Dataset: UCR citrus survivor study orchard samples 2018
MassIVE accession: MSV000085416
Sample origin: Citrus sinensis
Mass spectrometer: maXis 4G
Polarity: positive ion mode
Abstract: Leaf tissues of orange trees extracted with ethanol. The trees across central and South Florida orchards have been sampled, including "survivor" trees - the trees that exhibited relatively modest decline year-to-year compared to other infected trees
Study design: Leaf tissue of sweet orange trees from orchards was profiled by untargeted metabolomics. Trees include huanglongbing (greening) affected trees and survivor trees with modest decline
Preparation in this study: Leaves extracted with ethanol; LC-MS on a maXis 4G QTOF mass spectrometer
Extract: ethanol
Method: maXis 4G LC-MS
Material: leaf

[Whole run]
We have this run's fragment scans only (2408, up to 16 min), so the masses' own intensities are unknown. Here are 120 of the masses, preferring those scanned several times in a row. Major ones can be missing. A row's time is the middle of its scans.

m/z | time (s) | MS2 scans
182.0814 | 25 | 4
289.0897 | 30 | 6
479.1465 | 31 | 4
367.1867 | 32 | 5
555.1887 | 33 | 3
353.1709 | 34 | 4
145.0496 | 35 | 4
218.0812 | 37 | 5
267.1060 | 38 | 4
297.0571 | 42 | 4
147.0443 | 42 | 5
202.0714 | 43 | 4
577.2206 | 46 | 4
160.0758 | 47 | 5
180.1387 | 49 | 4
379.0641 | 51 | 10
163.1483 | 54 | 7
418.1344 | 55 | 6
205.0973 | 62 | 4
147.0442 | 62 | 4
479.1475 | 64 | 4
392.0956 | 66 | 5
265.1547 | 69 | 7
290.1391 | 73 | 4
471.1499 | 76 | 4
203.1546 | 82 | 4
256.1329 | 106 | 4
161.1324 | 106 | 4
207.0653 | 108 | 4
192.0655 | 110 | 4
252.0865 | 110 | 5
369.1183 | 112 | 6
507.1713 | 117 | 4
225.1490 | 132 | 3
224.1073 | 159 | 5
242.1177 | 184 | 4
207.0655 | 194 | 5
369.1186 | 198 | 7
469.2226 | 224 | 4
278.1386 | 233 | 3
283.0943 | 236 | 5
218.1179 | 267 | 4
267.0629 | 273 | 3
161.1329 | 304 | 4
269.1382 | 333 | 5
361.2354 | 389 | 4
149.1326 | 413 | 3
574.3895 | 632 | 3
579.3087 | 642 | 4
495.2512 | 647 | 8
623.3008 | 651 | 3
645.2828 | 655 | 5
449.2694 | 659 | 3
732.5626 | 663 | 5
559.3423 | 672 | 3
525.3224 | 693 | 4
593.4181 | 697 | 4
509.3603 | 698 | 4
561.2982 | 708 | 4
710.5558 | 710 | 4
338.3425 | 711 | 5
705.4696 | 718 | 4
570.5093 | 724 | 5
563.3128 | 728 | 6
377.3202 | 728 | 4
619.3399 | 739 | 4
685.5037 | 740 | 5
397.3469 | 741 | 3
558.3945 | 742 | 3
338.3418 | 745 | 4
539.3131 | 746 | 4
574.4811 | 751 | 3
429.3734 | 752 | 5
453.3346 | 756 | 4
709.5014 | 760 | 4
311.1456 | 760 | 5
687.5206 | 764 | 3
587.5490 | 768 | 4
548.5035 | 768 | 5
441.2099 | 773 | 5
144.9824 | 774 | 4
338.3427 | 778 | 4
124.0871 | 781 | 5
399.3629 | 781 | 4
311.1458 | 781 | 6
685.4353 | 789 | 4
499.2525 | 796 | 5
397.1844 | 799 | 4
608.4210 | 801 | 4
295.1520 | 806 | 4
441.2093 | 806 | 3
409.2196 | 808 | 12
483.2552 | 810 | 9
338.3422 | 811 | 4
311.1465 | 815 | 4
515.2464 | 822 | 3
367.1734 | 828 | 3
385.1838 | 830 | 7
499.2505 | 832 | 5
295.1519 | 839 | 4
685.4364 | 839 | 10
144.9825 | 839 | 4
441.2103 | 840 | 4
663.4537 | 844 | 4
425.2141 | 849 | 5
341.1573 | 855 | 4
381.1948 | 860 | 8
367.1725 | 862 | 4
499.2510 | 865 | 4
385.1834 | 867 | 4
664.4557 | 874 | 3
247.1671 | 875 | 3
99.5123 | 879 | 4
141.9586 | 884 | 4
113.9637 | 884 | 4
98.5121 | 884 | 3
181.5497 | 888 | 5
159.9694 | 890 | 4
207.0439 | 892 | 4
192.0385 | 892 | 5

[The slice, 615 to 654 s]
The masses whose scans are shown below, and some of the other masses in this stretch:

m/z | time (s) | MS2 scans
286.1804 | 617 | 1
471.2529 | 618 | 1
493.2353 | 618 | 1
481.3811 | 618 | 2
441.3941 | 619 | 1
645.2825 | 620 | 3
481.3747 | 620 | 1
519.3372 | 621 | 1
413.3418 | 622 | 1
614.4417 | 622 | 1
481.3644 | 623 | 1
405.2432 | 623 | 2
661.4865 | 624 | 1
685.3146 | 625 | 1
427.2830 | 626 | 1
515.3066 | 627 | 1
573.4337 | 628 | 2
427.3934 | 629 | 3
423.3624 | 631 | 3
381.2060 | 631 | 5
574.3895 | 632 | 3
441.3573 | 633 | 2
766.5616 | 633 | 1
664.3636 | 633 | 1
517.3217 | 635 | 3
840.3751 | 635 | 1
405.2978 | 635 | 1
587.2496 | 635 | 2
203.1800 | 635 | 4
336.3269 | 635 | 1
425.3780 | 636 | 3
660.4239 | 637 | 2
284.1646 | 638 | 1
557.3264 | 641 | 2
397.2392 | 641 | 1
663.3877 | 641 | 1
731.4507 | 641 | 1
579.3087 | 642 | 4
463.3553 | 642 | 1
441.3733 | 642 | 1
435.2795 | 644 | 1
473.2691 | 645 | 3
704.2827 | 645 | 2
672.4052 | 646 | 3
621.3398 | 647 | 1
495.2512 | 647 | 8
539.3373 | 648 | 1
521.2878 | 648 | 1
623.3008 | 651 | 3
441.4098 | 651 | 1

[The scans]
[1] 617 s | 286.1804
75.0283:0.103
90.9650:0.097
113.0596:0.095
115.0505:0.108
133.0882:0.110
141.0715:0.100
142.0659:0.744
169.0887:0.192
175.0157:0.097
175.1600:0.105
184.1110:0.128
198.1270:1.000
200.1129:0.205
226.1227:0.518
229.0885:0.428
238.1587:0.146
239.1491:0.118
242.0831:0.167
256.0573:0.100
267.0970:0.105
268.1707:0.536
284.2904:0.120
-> Ion formula C18H24NO2+; adduct and structure open. (p = 0.97).
Annotated peaks: 113.0596 = C6H9O2+ | 142.0659 = C10H8N+ | 169.0887 = C12H11N+• | 184.1110 = C13H14N+ | 198.1270 = C14H16N+ | 226.1227 = C15H16NO+ | 238.1587 = C17H20N+ | 268.1707 = C18H22NO+

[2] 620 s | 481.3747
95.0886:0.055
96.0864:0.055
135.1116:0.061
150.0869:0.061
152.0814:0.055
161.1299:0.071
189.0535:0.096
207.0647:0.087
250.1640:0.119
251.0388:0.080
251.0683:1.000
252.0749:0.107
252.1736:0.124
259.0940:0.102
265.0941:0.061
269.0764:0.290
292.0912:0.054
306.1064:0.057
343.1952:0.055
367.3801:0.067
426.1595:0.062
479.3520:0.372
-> Low-mass fragments fit 152.0814 C7H10N3O+. No confident formula. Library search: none.

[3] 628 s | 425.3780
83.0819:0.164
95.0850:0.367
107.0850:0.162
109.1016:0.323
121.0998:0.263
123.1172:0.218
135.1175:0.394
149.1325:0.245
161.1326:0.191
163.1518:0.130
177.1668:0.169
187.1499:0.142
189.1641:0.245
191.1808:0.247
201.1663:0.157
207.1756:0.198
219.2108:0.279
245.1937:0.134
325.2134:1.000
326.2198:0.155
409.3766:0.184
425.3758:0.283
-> Ion formula C30H49O+; adduct and structure open.

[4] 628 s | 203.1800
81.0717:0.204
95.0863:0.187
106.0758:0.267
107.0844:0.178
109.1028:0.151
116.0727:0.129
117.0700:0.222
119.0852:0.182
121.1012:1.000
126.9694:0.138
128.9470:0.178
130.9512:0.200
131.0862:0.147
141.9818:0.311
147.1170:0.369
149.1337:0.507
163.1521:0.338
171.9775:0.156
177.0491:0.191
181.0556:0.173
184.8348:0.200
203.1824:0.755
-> Neutral losses: C4H8 to 147.1170. Low-mass fragments fit 147.1170 C11H15+, 131.0862 C10H11+, 121.1012 C9H13+, 119.0852 C9H11+, 117.0700 C9H9+. No confident formula. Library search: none.

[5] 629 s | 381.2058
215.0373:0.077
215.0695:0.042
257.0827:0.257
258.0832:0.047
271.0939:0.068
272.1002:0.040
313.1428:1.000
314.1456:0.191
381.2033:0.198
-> Likely formula C24H28O4 ([M+H]+, ion C24H29O4+). A better scan would help confirm this. (p = 0.73).
Annotated peaks: 215.0695 = C13H11O3+ | 313.1428 = C19H21O4+ | 381.2033 = precursor

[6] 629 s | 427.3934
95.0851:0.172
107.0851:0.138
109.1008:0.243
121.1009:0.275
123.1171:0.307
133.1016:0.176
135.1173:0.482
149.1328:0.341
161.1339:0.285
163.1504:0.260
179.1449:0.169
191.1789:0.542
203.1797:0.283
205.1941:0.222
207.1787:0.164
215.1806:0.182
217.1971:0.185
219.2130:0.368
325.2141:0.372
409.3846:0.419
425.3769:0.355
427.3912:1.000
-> Likely formula C30H50O ([M+H]+, ion C30H51O+). (p = 0.83). Class: Prenol lipids.
Annotated peaks: 95.0851 = C7H11+ | 107.0851 = C8H11+ | 109.1008 = C8H13+ | 121.1009 = C9H13+ | 123.1171 = C9H15+ | 133.1016 = C10H13+ | 135.1173 = C10H15+ | 149.1328 = C11H17+ | 191.1789 = C14H23+ | 203.1797 = C15H23+ | 205.1941 = C15H25+ | 409.3846 = C30H49+ | 427.3912 = precursor

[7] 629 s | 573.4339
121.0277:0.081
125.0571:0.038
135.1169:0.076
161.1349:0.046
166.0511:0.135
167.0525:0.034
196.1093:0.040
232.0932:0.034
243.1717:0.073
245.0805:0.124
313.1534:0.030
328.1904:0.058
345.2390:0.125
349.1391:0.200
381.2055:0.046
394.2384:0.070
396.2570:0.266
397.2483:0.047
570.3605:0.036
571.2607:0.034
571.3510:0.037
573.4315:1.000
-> Best ion formula, uncertain: C30H62NaO8+. This ion alone may not settle the call.

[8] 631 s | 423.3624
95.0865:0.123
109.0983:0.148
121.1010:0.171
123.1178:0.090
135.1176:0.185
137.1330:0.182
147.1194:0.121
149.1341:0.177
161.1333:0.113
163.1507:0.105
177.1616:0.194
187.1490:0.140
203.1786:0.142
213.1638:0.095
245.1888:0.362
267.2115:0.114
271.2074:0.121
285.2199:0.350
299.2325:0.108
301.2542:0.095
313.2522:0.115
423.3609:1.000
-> Best ion formula, uncertain: C30H47O+. A better scan would help confirm this. (p = 0.83).
Annotated peaks: 121.1010 = C9H13+ | 135.1176 = C10H15+ | 137.1330 = C10H17+ | 161.1333 = C12H17+ | 187.1490 = C14H19+ | 203.1786 = C15H23+ | 213.1638 = C16H21+ | 245.1888 = C17H25O+ | 267.2115 = C20H27+ | 285.2199 = C20H29O+ | 313.2522 = C22H33O+ | 423.3609 = precursor

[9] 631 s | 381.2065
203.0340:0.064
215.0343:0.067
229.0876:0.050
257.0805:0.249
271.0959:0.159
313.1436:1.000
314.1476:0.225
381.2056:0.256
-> Likely formula C24H28O4 ([M+H]+, ion C24H29O4+). (p = 0.85). Class: Coumarins and derivatives.
Structure candidates for C24H28O4 [M+H]+, most likely first: Ponfolin, C=CC(C)(C)Oc1c2c(c(C(C)(C)C=C)c3oc(=O)ccc13)OC(C)(C)C=C2: 0.48 | Clausarin, C=CC(C)(C)c1cc2c(O)c3c(c(C(C)(C)C=C)c2oc1=O)OC(C)(C)C=C3: 0.06 | none of these: 0.46
Annotated peaks: 203.0340 = C11H7O4+ | 215.0343 = C12H7O4+ | 257.0805 = C15H13O4+ | 271.0959 = C16H15O4+ | 313.1436 = C19H21O4+ | 381.2056 = precursor

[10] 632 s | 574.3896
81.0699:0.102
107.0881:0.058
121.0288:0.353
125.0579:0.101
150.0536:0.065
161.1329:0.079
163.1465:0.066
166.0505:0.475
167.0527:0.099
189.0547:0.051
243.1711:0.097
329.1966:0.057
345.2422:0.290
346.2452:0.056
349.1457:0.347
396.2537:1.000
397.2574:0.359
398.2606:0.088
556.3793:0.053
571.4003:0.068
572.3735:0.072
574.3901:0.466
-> Low-mass fragments fit 161.1329 C12H17+, 81.0699 C6H9+. No confident formula. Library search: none.

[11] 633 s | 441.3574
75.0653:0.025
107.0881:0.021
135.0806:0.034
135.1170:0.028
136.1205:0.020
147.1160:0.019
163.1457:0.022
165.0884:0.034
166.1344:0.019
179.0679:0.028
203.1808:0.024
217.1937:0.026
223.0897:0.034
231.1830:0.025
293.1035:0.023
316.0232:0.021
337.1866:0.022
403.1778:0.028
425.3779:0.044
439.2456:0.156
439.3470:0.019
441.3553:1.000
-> Low-mass fragments fit 147.1160 C11H15+, 135.1170 C10H15+, 135.0806 C9H11O+. No confident formula. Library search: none.

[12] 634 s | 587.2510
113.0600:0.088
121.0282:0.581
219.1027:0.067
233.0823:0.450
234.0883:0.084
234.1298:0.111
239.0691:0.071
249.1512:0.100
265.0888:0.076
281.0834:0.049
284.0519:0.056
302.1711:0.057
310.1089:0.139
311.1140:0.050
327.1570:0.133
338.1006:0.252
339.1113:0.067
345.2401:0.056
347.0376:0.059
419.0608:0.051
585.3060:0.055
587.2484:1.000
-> Low-mass fragments fit 113.0600 C6H9O2+. No confident formula. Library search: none.

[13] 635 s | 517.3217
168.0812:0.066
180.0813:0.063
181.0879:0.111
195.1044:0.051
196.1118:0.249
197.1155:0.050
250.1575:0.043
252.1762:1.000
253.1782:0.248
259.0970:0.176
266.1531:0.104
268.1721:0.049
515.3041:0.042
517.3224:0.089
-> Best ion formula, uncertain: C36H41N2O+. A better scan would help confirm this.

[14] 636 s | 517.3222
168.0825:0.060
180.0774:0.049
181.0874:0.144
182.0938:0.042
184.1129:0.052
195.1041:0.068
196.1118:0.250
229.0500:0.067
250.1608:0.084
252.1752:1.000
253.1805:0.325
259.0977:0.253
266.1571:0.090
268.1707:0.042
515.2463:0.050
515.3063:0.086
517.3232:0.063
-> Likely formula C36H40N2O ([M+H]+, ion C36H41N2O+). A better scan would help confirm this. (p = 0.71).
Annotated peaks: 184.1129 = C13H14N+ | 196.1118 = C14H14N+ | 252.1752 = C18H22N+ | 268.1707 = C18H22NO+ | 517.3232 = precursor

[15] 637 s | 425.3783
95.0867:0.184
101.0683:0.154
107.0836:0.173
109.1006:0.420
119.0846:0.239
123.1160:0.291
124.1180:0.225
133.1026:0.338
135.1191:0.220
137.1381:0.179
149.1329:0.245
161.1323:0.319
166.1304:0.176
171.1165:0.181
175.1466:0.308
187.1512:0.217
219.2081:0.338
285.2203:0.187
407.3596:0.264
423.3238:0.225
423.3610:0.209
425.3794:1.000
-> Ion formula C30H49O+; adduct and structure open.

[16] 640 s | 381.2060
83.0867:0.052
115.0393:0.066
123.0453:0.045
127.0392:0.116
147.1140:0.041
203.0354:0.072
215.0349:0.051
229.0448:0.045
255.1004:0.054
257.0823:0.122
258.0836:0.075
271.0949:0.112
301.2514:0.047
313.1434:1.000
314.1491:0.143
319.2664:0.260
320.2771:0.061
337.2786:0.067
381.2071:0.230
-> Best ion formula, uncertain: C22H30NaO4+. A better scan would help confirm this.

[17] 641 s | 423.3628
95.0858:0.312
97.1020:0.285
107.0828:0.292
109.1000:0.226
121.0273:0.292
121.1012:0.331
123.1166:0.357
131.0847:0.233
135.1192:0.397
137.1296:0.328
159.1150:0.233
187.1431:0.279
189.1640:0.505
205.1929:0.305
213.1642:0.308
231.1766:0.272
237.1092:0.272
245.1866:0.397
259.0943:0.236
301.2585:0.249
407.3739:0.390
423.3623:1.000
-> Ion formula C30H47O+; adduct and structure open.

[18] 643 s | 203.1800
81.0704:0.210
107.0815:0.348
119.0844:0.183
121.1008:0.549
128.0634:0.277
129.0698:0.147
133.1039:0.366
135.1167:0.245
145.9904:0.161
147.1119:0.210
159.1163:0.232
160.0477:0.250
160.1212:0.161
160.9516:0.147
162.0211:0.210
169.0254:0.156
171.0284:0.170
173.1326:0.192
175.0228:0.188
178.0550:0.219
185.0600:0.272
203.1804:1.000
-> Ion formula C15H23+; adduct and structure open. Much of the strong signal is not assigned to this ion.

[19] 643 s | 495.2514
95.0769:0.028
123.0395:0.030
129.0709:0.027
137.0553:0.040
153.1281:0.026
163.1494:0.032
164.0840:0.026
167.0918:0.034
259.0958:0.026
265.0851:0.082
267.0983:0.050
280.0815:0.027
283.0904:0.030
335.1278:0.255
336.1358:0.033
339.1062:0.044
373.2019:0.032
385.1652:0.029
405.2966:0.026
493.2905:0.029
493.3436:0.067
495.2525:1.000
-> No confident formula. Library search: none.

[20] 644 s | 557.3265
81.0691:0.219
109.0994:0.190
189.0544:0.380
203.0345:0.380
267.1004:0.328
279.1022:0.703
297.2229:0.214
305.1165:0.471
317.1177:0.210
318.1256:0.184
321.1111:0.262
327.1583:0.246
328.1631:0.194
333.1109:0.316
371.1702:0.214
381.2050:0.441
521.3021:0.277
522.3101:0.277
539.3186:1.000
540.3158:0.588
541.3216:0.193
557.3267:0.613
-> Low-mass fragments fit 81.0691 C6H9+. No confident formula. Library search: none.

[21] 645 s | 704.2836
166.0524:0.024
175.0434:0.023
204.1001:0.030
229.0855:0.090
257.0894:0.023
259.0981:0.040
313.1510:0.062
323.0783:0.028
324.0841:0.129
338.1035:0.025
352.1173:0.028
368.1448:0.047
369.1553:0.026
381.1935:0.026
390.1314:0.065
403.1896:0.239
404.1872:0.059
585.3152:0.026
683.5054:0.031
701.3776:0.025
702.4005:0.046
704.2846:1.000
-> Best ion formula, uncertain: C40H43NNaO9+. This ion alone may not settle the call. (p = 0.53).
Annotated peaks: 204.1001 = C10H15NNaO2+ | 229.0855 = C14H13O3+ | 259.0981 = C18H13NO+• | 313.1510 = C15H23NO6+• | 323.0783 = C18H13NO5+• | 324.0841 = C16H15NNaO5+ | 338.1035 = C19H16NO5+ | 352.1173 = C20H18NO5+ | 368.1448 = C28H18N+ | 369.1553 = C18H25O8+ | 381.1935 = C23H27NO4+• | 390.1314 = C21H21NNaO5+ | 704.2846 = precursor

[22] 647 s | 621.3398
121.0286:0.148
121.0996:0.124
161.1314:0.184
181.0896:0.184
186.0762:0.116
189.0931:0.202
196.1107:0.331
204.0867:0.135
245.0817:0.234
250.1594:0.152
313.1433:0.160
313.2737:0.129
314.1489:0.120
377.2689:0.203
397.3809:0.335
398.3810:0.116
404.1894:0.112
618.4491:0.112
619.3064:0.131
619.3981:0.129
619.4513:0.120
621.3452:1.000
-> No confident formula. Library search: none.

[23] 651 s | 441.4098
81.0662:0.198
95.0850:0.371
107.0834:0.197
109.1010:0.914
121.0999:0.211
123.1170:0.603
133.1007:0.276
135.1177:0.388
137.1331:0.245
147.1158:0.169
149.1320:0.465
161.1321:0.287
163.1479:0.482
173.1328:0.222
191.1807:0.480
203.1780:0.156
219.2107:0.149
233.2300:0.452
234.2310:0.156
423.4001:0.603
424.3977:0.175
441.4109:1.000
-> Ion formula C31H53O+; adduct and structure open. (p = 0.99). Class: Prenol lipids.
Structure candidates for C31H52O [M+H]+, most likely first: Eburicol, C=C(CCC(C)C1CCC2(C)C3=C(CCC12C)C1(C)CCC(O)C(C)(C)C1CC3)C(C)C: 0.18 | CCC1(C)CCC2(C)CCC3(C)C4=C(CCC3(C)C2C1)C1(C)CCC(O)C(C)(C)C1CC4: 0.06 | CCC(CCC=C(C)C)C1CCC2(C)C1=CCC1C3(C)CCC(O)C(C)(C)C3CCC12C: 0.06 | Cylindrin, COC1CCC2(C)C3=CCC4(C)C5CCC(C(C)C)C5(C)CCC4(C)C3CCC2C1(C)C: 0.04 | CCC12CCC(C)C(C)C1C1=CCC3C4(C)CCC(O)C(C)(C)C4CCC3(C)C1(C)CC2: 0.04 | none of these: 0.62
Annotated peaks: 95.0850 = C7H11+ | 109.1010 = C8H13+ | 123.1170 = C9H15+ | 133.1007 = C10H13+ | 135.1177 = C10H15+ | 137.1331 = C10H17+ | 147.1158 = C11H15+ | 149.1320 = C11H17+ | 161.1321 = C12H17+ | 163.1479 = C12H19+ | 173.1328 = C13H17+ | 219.2107 = C16H27+ | 423.4001 = C31H51+ | 441.4109 = precursor

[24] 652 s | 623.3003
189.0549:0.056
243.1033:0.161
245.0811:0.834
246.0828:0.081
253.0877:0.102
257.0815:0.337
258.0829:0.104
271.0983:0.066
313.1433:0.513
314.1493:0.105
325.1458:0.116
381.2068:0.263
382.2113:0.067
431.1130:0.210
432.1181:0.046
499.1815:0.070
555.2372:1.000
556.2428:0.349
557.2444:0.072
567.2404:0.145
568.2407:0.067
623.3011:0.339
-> Likely formula C39H42O7 ([M+H]+, ion C39H43O7+). (p = 0.94).
Annotated peaks: 189.0549 = C11H9O3+ | 245.0811 = C14H13O4+ | 257.0815 = C15H13O4+ | 313.1433 = C19H21O4+ | 381.2068 = C24H29O4+ | 431.1130 = C25H19O7+ | 555.2372 = C34H35O7+ | 623.3011 = precursor

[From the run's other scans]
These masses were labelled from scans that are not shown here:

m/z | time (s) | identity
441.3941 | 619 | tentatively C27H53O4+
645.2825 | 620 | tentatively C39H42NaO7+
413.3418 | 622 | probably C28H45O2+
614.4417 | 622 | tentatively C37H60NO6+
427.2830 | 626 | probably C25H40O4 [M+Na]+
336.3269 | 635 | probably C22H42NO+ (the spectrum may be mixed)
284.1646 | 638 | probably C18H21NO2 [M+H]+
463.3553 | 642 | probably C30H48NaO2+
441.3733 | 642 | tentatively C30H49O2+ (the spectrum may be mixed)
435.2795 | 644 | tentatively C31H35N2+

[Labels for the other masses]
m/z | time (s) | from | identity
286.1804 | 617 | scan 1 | C18H24NO2+
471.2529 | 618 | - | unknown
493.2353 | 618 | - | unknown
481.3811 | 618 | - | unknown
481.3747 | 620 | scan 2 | unknown
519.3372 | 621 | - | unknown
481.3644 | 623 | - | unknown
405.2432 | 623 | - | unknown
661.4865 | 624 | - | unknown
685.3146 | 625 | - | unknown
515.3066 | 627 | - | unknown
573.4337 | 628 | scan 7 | tentatively C30H62NaO8+
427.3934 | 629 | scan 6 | probably C30H50O [M+H]+
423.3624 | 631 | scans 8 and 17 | tentatively C30H47O+
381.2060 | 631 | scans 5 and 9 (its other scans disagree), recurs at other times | probably C24H28O4 [M+H]+ (perhaps background, or a peak's tail)
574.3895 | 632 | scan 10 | unknown
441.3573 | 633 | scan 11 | unknown
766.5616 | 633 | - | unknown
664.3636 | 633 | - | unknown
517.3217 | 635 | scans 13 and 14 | probably C36H40N2O [M+H]+
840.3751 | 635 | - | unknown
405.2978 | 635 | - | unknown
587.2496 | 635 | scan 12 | unknown
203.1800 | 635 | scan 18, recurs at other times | probably C15H23+ (the spectrum may be mixed) (perhaps background, or a peak's tail)
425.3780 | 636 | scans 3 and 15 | probably C30H49O+
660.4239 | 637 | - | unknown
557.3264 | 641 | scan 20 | unknown
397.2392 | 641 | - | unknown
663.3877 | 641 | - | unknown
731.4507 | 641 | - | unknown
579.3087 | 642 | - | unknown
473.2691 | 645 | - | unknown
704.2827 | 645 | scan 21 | tentatively C40H43NNaO9+
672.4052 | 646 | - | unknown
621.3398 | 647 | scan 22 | unknown
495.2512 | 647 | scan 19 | unknown
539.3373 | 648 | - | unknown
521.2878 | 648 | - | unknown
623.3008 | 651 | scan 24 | probably C39H42O7 [M+H]+
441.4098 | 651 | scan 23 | C31H53O+